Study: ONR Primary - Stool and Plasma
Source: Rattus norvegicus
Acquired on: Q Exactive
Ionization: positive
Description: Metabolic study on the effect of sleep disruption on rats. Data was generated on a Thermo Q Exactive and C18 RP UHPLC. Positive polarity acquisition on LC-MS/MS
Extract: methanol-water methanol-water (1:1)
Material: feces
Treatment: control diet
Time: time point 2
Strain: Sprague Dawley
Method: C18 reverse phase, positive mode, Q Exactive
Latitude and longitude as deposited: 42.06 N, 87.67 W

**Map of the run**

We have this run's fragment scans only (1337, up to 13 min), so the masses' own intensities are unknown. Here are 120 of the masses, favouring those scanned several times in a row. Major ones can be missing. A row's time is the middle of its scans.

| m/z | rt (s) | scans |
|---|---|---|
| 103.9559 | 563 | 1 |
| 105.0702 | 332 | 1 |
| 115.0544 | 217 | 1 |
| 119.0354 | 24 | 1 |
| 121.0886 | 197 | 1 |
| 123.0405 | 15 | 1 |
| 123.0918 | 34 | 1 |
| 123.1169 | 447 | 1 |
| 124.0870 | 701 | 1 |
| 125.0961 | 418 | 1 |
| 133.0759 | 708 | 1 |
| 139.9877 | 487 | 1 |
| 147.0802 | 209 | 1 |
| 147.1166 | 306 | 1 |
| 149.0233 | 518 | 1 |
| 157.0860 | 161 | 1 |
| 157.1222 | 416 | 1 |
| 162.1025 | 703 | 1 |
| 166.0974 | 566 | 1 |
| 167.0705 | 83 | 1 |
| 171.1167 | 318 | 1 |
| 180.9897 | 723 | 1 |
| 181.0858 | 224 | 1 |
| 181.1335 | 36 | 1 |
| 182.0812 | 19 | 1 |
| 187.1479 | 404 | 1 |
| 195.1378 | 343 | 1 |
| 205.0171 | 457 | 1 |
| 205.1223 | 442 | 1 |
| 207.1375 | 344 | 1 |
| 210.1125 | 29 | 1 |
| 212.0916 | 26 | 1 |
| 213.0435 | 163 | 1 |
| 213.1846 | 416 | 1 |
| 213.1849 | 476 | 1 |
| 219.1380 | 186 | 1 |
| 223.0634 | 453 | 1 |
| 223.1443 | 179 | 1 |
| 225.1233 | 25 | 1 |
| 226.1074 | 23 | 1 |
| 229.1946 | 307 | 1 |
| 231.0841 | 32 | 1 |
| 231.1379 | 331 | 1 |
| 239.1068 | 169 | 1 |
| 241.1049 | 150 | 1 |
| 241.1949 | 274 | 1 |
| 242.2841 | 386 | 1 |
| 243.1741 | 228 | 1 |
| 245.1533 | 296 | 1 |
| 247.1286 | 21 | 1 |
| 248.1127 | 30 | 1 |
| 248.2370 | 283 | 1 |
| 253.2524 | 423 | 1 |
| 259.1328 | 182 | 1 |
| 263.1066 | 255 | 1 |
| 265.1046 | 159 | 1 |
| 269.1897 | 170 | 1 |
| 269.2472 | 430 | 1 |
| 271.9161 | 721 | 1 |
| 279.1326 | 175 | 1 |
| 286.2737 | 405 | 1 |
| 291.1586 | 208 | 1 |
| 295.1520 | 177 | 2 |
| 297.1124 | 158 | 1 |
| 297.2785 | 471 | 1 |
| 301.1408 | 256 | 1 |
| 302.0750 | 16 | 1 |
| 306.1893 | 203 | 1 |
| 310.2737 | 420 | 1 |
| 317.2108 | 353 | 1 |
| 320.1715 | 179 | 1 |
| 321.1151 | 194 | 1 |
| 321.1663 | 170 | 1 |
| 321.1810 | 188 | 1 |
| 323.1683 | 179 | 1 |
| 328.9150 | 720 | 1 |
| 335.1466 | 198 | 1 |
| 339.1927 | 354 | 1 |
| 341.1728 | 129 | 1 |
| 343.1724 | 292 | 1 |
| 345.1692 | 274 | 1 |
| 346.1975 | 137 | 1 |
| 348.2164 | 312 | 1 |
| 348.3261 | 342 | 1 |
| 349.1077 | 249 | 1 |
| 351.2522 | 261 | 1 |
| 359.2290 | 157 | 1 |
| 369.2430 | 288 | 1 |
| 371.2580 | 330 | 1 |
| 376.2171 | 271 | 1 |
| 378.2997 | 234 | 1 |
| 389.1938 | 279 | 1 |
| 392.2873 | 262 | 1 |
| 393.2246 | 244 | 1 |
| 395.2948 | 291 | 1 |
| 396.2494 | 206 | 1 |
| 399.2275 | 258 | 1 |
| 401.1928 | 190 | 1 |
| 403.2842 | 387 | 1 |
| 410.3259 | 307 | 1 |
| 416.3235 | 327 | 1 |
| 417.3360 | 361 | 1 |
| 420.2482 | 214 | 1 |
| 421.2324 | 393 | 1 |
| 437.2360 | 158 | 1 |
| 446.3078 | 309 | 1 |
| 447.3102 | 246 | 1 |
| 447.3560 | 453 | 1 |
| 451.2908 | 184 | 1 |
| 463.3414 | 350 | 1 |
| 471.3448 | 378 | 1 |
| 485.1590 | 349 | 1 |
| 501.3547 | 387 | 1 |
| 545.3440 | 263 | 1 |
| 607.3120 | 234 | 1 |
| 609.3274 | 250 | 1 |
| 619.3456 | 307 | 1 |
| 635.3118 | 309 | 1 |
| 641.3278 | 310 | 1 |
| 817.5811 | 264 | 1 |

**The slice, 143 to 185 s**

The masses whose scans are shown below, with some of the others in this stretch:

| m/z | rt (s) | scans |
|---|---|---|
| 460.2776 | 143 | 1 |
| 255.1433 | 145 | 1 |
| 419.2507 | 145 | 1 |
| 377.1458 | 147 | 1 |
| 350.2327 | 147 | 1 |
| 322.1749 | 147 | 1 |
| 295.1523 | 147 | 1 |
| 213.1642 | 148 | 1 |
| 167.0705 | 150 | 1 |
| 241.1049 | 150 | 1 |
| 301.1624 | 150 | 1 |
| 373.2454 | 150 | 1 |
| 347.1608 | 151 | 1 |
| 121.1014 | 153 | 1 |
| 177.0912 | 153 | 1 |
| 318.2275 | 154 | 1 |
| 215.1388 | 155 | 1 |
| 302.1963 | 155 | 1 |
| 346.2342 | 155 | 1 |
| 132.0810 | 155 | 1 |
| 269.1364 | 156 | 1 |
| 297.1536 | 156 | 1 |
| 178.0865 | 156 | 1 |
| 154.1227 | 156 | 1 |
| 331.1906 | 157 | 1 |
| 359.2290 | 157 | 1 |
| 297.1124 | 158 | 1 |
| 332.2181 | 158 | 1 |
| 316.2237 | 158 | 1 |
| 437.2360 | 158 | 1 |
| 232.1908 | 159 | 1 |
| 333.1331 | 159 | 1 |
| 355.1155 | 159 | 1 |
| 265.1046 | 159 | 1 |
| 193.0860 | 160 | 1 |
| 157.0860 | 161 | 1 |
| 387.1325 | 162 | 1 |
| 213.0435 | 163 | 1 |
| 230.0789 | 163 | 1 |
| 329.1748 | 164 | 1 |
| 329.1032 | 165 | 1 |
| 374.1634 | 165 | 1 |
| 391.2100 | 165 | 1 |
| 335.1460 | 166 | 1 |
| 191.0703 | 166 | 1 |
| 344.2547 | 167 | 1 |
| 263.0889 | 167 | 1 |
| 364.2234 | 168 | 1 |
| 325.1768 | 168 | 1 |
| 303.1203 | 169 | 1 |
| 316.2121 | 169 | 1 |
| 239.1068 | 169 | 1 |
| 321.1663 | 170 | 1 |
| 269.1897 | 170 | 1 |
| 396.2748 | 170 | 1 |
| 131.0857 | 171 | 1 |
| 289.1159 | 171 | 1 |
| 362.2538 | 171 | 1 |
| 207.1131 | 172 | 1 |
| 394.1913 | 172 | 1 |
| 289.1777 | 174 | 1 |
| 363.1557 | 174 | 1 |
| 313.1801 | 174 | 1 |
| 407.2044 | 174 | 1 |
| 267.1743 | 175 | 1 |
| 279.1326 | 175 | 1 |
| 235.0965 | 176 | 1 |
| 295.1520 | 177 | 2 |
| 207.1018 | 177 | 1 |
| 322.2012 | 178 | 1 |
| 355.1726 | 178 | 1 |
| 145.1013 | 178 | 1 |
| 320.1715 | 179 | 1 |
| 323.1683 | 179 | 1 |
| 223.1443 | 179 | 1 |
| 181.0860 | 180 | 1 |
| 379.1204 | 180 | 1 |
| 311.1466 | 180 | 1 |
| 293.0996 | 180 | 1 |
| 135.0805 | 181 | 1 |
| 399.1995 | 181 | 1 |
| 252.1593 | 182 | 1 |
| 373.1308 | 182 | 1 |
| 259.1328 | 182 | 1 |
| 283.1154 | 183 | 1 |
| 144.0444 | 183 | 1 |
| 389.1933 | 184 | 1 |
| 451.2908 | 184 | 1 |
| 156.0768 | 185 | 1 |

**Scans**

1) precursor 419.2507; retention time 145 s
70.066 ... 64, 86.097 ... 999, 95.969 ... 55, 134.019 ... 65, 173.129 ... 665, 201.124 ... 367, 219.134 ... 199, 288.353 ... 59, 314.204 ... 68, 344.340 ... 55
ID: Likely formula C18H34N4O7 ([M+H]+, ion C18H35N4O7+). Estimated probability 0.98.
Fragment ions: m/z 70.066 C4H8N+ | m/z 86.097 C5H12N+ | m/z 173.129 C8H17N2O2+ | m/z 201.124 C9H17N2O3+ | m/z 219.134 C9H19N2O4+

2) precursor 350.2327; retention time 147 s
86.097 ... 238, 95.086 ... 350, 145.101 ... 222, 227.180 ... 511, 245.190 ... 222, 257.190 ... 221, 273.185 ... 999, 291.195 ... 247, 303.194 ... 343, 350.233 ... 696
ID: The ion is C20H32NO4+. Estimated probability 0.99.
Structure candidates for C20H31NO4 [M+H]+, most likely first: 0.05 CC12CCC3C(CCC4C(C)(C(=O)O)CCC(O)C34C)(CC1=NO)C2 | 0.05 CC1(C(=O)O)CCCC2(C)C3CCC4(CO)CC3(CCC12)CC4=NO | 0.05 CC12CC3(CCC4C(C)(C(=O)O)CCCC4(C)C3CC1O)CC(=O)N2 | 0.04 CC12CCC3C4(C)CCCC(C)(C(=O)O)C4CC(O)C3(CC(=O)N1)C2 | 0.81 other
Fragment ions: m/z 86.097 C5H12N+ | m/z 95.086 C7H11+ | m/z 145.101 C11H13+ | m/z 227.180 C17H23+ | m/z 245.190 C17H25O+ | m/z 257.190 C18H25O+ | m/z 273.185 C18H25O2+ | m/z 291.195 C18H27O3+ | m/z 350.233 precursor

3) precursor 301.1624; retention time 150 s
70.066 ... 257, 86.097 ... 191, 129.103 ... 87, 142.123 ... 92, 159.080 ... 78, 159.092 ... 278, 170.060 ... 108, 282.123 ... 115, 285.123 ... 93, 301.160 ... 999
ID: Low-mass fragments fit 159.092 C10H11N2+, 159.080 C11H11O+, 142.123 C8H16NO+, 129.103 C6H13N2O+, 86.097 C5H12N+. Often a marker: 159.092 (tryptophan immonium), 86.097 (leucine or isoleucine immonium); isomers are possible.

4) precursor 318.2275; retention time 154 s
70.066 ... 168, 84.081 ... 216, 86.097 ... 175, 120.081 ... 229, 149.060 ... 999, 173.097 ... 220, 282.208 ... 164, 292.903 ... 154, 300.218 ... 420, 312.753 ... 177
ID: Ion formula probably C16H32NO5+. Estimated probability 0.79.
Fragment ions: m/z 70.066 C4H8N+ | m/z 84.081 C5H10N+ | m/z 86.097 C5H12N+ | m/z 120.081 C8H10N+ | m/z 149.060 C9H9O2+ | m/z 173.097 C12H13O+ | m/z 300.218 C16H30NO4+

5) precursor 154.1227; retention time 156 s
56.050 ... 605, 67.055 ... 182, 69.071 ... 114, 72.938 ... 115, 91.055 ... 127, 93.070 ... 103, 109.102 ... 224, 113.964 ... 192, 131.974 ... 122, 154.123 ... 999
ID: The ion is C9H16NO+. Estimated probability 1.00.
Structure candidates for C9H17NO2 [M+H-H2O]+, most likely first: 0.10 gabapentin, NCC1(CC(=O)O)CCCCC1 | 0.04 9-iminononanoic acid, N=CCCCCCCCC(=O)O | 0.86 other
Fragment ions: m/z 56.050 C3H6N+ | m/z 67.055 C5H7+ | m/z 69.071 C5H9+ | m/z 91.055 C7H7+ | m/z 93.070 C7H9+ | m/z 109.102 C8H13+ | m/z 154.123 precursor

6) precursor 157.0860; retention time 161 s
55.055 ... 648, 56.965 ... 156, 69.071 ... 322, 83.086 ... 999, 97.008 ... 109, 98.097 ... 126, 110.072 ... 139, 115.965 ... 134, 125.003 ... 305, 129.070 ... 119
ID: The ion is C8H13O3+. Estimated probability 1.00.
Structure candidates, most likely first: 0.19 Suberic acid, O=C(O)CCCCCCC(=O)O as [M+H-H2O]+ | 0.08 3,3,5-trimethyloxane-2,6-dione, CC1CC(C)(C)C(=O)OC1=O as [M+H]+ | 0.07 3-ethyl-3-methyloxane-2,6-dione, CCC1(C)CCC(=O)OC1=O as [M+H]+ | 0.06 3,3-dimethyloxepane-2,7-dione, CC1(C)CCCC(=O)OC1=O as [M+H]+ | 0.60 other
Fragment ions: m/z 55.055 C4H7+ | m/z 69.071 C5H9+ | m/z 83.086 C6H11+

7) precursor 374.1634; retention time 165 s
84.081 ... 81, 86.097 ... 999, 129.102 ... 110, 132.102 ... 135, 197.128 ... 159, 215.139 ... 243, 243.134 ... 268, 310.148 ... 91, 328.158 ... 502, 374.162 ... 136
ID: Losses from the precursor: CH2O2 to 328.158. Low-mass fragments fit 132.102 C6H14NO2+, 129.102 C6H13N2O+, 86.097 C5H12N+. Often a marker: 86.097 (leucine or isoleucine immonium); isomers are possible.

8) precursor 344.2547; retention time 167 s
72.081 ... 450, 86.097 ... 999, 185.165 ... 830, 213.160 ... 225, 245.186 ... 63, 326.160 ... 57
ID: Likely formula C17H33N3O4 ([M+H]+, ion C17H34N3O4+). Estimated probability 0.99.
Structure candidates for C17H33N3O4 [M+H]+, most likely first: 0.06 Val-Ile-Ile, CCC(C)C(NC(=O)C(NC(=O)C(N)C(C)C)C(C)CC)C(=O)O | 0.04 Val-Ile-Leu, CCC(C)C(NC(=O)C(N)C(C)C)C(=O)NC(CC(C)C)C(=O)O | 0.03 Val-Leu-Ile, CCC(C)C(NC(=O)C(CC(C)C)NC(=O)C(N)C(C)C)C(=O)O | 0.87 other
Fragment ions: m/z 72.081 C4H10N+ | m/z 86.097 C5H12N+ | m/z 185.165 C10H21N2O+ | m/z 213.160 C11H21N2O2+ | m/z 245.186 C12H25N2O3+

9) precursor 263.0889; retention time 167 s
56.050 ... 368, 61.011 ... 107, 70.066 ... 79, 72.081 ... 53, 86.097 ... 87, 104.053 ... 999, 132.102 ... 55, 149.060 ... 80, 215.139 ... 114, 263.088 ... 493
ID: Ion formula probably C12H16NaO5+. This ion alone may not settle the call. Much of the strong signal is not assigned to this ion.

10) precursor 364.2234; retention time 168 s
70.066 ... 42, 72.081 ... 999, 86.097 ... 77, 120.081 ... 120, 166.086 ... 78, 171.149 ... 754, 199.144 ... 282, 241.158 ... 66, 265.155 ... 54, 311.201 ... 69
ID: Likely Val-Val-Phe, CC(C)C(N)C(=O)NC(C(=O)NC(Cc1ccccc1)C(=O)O)C(C)C or a close isomer (C19H29N3O4, [M+H]+). Estimated probability 0.75.
Fragment ions: m/z 70.066 C4H8N+ | m/z 72.081 C4H10N+ | m/z 86.097 C5H12N+ | m/z 120.081 C8H10N+ | m/z 166.086 C9H12NO2+ | m/z 171.149 C9H19N2O+ | m/z 199.144 C10H19N2O2+ | m/z 265.155 C14H21N2O3+

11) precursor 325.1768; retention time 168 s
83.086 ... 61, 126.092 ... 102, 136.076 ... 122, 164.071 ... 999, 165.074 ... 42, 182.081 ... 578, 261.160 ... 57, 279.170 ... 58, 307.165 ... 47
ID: Ion formula probably C16H25N2O5+. This spectrum alone may not be enough to confirm it. Estimated probability 0.53.
Fragment ions: m/z 83.086 C6H11+ | m/z 126.092 C7H12NO+ | m/z 136.076 C8H10NO+ | m/z 164.071 C9H10NO2+ | m/z 182.081 C9H12NO3+ | m/z 261.160 C15H21N2O2+ | m/z 279.170 C15H23N2O3+ | m/z 307.165 C16H23N2O4+

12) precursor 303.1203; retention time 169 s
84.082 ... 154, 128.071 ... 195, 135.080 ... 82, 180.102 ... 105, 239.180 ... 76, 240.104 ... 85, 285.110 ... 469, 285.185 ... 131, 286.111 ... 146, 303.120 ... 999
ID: Losses from the precursor: H2O to 285.110. Low-mass fragments fit 135.080 C9H11O+, 128.071 C6H10NO2+.

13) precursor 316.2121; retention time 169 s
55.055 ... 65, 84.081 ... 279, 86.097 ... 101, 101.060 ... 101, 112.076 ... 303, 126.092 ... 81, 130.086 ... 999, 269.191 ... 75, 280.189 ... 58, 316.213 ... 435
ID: Ion formula probably C16H30NO5+. Estimated probability 0.82.
Fragment ions: m/z 55.055 C4H7+ | m/z 84.081 C5H10N+ | m/z 86.097 C5H12N+ | m/z 101.060 C5H9O2+ | m/z 112.076 C6H10NO+ | m/z 126.092 C7H12NO+ | m/z 130.086 C6H12NO2+ | m/z 316.213 precursor

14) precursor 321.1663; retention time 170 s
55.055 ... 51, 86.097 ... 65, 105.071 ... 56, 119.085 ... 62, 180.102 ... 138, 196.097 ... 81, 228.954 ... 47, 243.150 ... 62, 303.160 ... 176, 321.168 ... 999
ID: Low-mass fragments fit 119.085 C9H11+, 86.097 C5H12N+. Often a marker: 86.097 (leucine or isoleucine immonium); isomers are possible.

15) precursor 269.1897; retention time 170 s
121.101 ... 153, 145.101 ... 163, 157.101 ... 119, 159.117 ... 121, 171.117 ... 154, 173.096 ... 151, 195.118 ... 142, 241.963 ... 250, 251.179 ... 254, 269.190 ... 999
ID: Losses from the precursor: H2O to 251.179. Low-mass fragments fit 173.096 C12H13O+, 171.117 C13H15+, 159.117 C12H15+, 157.101 C12H13+, 145.101 C11H13+, 121.101 C9H13+.

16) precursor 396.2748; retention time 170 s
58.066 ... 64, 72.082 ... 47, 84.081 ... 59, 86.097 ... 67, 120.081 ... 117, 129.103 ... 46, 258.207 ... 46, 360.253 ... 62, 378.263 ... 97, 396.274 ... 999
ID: Likely formula C22H37NO5 ([M+H]+, ion C22H38NO5+). Estimated probability 0.70.
Fragment ions: m/z 58.066 C3H8N+ | m/z 72.082 C4H10N+ | m/z 84.081 C5H10N+ | m/z 86.097 C5H12N+ | m/z 120.081 C8H10N+ | m/z 258.207 C14H28NO3+ | m/z 360.253 C22H34NO3+ | m/z 396.274 precursor

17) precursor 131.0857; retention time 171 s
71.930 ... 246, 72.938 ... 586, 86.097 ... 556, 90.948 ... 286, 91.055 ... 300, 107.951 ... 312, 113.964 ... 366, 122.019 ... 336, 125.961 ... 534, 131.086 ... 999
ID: Low-mass fragments fit 91.055 C7H7+. Often a marker: 91.055 (benzyl or tropylium); isomers are possible.

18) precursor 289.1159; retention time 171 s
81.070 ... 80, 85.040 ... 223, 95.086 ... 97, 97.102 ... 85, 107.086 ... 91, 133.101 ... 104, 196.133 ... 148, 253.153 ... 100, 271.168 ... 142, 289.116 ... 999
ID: Low-mass fragments fit 133.101 C10H13+, 107.086 C8H11+, 95.086 C7H11+, 85.040 C3H5N2O+, 81.070 C6H9+.

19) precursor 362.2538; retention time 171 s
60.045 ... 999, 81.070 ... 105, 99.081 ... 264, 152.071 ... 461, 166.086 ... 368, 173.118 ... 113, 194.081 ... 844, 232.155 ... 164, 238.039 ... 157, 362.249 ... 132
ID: Low-mass fragments fit 173.118 C9H17O3+, 152.071 C8H10NO2+, 99.081 C6H11O+, 81.070 C6H9+.

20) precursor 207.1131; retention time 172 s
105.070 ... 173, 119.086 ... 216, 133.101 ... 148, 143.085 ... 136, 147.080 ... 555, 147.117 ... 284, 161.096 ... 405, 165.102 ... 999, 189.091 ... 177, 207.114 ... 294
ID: Ion formula probably C11H15N2O2+. Estimated probability 0.72.
Fragment ions: m/z 105.070 C8H9+ | m/z 119.086 C9H11+ | m/z 133.101 C10H13+ | m/z 147.080 C10H11O+ | m/z 165.102 C9H13N2O+ | m/z 207.114 precursor

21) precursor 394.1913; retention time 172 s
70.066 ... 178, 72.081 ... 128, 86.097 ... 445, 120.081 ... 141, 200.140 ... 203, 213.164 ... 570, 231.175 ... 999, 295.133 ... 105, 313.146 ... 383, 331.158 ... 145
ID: Low-mass fragments fit 120.081 C8H10N+, 86.097 C5H12N+, 72.081 C4H10N+. Often a marker: 86.097 (leucine or isoleucine immonium); isomers are possible.

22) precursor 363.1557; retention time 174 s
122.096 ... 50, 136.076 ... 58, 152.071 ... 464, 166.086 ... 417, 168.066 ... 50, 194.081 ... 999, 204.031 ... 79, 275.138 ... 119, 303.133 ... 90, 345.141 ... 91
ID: Ion formula probably C18H23N2O6+. Estimated probability 0.50.
Fragment ions: m/z 122.096 C8H12N+ | m/z 136.076 C8H10NO+ | m/z 152.071 C8H10NO2+ | m/z 166.086 C9H12NO2+ | m/z 168.066 C8H10NO3+ | m/z 194.081 C10H12NO3+ | m/z 275.138 C15H19N2O3+ | m/z 303.133 C16H19N2O4+

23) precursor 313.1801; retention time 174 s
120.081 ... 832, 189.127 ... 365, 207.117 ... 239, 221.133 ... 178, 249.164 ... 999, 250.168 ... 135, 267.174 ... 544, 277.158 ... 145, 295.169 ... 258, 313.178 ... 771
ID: Losses from the precursor: H2O to 295.169, 2 H2O to 277.158, CH2O2 to 267.174, CH2O2 + H2O to 249.164. Low-mass fragments fit 120.081 C8H10N+. Often a marker: 120.081 (phenylalanine immonium); isomers are possible.

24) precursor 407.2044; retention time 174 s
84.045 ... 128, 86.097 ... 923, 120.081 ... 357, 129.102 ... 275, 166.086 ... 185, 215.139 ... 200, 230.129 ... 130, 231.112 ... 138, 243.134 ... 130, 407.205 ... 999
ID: Low-mass fragments fit 166.086 C9H12NO2+, 129.102 C6H13N2O+, 120.081 C8H10N+, 84.045 C4H6NO+. Often a marker: 120.081 (phenylalanine immonium); isomers are possible.

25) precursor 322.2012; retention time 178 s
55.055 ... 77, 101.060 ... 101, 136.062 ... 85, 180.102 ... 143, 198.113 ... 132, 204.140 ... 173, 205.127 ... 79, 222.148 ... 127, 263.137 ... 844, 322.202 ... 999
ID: The ion is C18H28NO4+. A better scan would help confirm this.

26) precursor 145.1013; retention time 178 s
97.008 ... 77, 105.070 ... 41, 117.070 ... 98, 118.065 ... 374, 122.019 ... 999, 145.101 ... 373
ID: The ion is C11H13+. A better scan would help confirm this. Much of the strong signal is not assigned to this ion.

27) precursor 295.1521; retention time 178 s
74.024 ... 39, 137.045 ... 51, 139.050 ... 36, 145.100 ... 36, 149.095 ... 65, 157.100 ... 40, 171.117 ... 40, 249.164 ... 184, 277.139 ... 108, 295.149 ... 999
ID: Losses from the precursor: C6H10O4 to 149.095. Low-mass fragments fit 171.117 C13H15+, 74.024 C2H4NO2+.

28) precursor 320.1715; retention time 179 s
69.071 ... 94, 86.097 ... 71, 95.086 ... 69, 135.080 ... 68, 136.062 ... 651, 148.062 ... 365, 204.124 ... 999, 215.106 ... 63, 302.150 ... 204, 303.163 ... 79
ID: Likely formula C15H21N5O3 ([M+H]+, ion C15H22N5O3+). Estimated probability 0.95.
Structure candidates for C15H21N5O3 [M+H]+, most likely first: 0.28 CC(C)=CCNc1ncnc2c1ncn2C1CC(O)C(CO)O1 | 0.03 5  -Deoxy-deoxyzeatin riboside, CC(C)=CCNc1ncnc2c1ncn2C1OC(C)C(O)C1O | 0.69 other
Fragment ions: m/z 69.071 C5H9+ | m/z 86.097 C5H12N+ | m/z 95.086 C7H11+ | m/z 135.080 C9H11O+ | m/z 136.062 C5H6N5+ | m/z 148.062 C6H6N5+ | m/z 204.124 C10H14N5+

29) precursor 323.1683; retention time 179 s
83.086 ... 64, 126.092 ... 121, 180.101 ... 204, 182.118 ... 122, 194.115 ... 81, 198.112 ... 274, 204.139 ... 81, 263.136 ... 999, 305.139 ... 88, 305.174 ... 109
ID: Low-mass fragments fit 126.092 C7H12NO+, 83.086 C6H11+.

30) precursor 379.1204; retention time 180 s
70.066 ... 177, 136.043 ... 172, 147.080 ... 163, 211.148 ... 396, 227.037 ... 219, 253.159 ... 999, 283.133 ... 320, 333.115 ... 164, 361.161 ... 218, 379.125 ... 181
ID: Losses from the precursor: CH2O2 to 333.115. Candidate ion formulas, none certain: C19H21ClFN2O3+ 0.31.

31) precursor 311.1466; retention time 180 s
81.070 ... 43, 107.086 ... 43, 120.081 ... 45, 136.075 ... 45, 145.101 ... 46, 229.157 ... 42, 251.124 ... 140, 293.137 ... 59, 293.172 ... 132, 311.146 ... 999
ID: Losses from the precursor: H2O to 293.137. Low-mass fragments fit 145.101 C11H13+, 136.075 C8H10NO+, 120.081 C8H10N+, 107.086 C8H11+, 81.070 C6H9+. Often a marker: 136.075 (tyrosine immonium), 120.081 (phenylalanine immonium); isomers are possible.

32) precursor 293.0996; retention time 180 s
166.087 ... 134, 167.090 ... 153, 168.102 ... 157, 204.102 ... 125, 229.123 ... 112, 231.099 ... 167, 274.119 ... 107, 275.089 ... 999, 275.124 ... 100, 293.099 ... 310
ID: Likely formula C13H18O6 ([M+Na]+, ion C13H18NaO6+). Estimated probability 0.73.
Fragment ions: m/z 231.099 C12H16NaO3+ | m/z 275.089 C13H16NaO5+ | m/z 293.099 precursor

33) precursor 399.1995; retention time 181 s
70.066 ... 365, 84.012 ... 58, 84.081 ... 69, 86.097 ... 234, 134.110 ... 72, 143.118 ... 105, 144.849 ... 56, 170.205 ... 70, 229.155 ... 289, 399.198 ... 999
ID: Low-mass fragments fit 143.118 C7H15N2O+, 84.081 C5H10N+. Often a marker: 84.081 (lysine or pipecolate immonium); isomers are possible.

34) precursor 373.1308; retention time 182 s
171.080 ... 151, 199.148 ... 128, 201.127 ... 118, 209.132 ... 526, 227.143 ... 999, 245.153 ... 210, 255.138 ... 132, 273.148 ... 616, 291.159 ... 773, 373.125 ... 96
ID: Candidate ion formulas, none certain: C17H25O7S+ 0.19.

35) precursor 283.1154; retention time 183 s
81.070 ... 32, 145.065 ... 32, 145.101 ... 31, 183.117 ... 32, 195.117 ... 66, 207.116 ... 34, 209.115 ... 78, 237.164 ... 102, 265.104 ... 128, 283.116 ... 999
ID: Ion formula probably C12H20NaO6+. A better scan would help confirm this. Estimated probability 0.82.
Fragment ions: m/z 81.070 C6H9+ | m/z 145.065 C10H9O+ | m/z 145.101 C11H13+ | m/z 209.115 C10H18NaO3+ | m/z 265.104 C12H18NaO5+ | m/z 283.116 precursor

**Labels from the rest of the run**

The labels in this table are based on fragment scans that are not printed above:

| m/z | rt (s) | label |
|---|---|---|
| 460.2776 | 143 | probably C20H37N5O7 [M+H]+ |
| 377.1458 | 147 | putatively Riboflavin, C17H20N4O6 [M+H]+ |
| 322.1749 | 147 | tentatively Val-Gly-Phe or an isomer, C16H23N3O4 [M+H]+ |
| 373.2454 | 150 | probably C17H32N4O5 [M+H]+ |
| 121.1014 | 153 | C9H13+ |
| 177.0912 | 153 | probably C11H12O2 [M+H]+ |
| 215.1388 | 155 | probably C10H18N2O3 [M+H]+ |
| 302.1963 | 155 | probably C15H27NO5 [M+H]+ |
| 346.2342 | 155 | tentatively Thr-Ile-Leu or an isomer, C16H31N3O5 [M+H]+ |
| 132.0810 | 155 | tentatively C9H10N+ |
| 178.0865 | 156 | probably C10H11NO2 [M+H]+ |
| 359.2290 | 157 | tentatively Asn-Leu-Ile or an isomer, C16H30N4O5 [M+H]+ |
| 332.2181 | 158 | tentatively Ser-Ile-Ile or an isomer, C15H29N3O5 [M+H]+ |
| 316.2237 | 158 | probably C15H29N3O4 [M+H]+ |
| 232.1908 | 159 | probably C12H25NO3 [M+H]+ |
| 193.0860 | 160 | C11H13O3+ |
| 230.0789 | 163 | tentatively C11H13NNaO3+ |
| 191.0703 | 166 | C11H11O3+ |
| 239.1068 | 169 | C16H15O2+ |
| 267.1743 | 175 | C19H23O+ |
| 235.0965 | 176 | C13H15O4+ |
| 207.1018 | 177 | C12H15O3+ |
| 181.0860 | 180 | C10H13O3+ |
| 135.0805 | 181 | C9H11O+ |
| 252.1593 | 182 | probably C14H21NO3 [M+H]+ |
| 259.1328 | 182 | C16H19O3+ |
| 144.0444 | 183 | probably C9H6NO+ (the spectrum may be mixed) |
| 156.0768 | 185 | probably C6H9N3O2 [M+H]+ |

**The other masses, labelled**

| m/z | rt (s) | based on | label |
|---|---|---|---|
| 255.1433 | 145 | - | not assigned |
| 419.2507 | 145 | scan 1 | probably C18H34N4O7 [M+H]+ |
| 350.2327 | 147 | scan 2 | C20H32NO4+ |
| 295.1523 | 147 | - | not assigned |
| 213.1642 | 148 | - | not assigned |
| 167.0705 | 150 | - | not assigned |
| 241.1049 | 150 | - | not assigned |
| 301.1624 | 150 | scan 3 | not assigned |
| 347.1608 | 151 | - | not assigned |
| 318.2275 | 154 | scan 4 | tentatively C16H32NO5+ |
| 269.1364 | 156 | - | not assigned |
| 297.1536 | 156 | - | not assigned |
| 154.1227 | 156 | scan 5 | C9H16NO+ |
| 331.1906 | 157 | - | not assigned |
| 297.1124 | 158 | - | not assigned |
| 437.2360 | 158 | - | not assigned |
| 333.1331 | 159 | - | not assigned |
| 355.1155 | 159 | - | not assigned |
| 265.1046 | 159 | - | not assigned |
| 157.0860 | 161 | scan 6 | C8H13O3+ |
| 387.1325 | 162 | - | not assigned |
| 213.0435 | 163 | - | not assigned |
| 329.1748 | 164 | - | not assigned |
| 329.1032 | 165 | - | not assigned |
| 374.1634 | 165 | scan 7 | not assigned |
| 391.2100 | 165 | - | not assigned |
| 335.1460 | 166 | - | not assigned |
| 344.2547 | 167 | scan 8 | probably C17H33N3O4 [M+H]+ |
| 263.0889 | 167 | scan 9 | tentatively C12H16NaO5+ (the spectrum may be mixed) |
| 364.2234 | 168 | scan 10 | likely Val-Val-Phe or an isomer, C19H29N3O4 [M+H]+ |
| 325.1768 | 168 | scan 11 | tentatively C16H25N2O5+ |
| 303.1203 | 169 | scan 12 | not assigned |
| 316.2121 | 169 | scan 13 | tentatively C16H30NO5+ |
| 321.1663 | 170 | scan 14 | not assigned |
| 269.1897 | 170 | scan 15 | not assigned |
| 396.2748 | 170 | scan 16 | probably C22H37NO5 [M+H]+ |
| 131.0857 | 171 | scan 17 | not assigned |
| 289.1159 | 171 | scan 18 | not assigned |
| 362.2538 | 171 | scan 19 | not assigned |
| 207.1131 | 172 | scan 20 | tentatively C11H15N2O2+ |
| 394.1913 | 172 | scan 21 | not assigned |
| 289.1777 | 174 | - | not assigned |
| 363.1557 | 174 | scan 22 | tentatively C18H23N2O6+ |
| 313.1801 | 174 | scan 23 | not assigned |
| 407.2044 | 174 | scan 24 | not assigned |
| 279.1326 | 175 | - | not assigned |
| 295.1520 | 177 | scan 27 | not assigned |
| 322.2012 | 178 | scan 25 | probably C18H28NO4+ |
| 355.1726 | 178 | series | probably an ethoxylated polymer, in a series with steps of C2H4O |
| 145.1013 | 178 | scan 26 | probably C11H13+ (the spectrum may be mixed) |
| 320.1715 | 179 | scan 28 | probably C15H21N5O3 [M+H]+ |
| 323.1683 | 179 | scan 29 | not assigned |
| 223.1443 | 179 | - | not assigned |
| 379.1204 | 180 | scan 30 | not assigned |
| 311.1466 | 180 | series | probably an ethoxylated polymer, in a series with steps of C2H4O |
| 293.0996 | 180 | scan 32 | probably C13H18O6 [M+Na]+ |
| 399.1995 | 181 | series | probably an ethoxylated polymer, in a series with steps of C2H4O |
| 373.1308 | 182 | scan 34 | not assigned |
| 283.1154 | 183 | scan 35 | tentatively C12H20NaO6+ |
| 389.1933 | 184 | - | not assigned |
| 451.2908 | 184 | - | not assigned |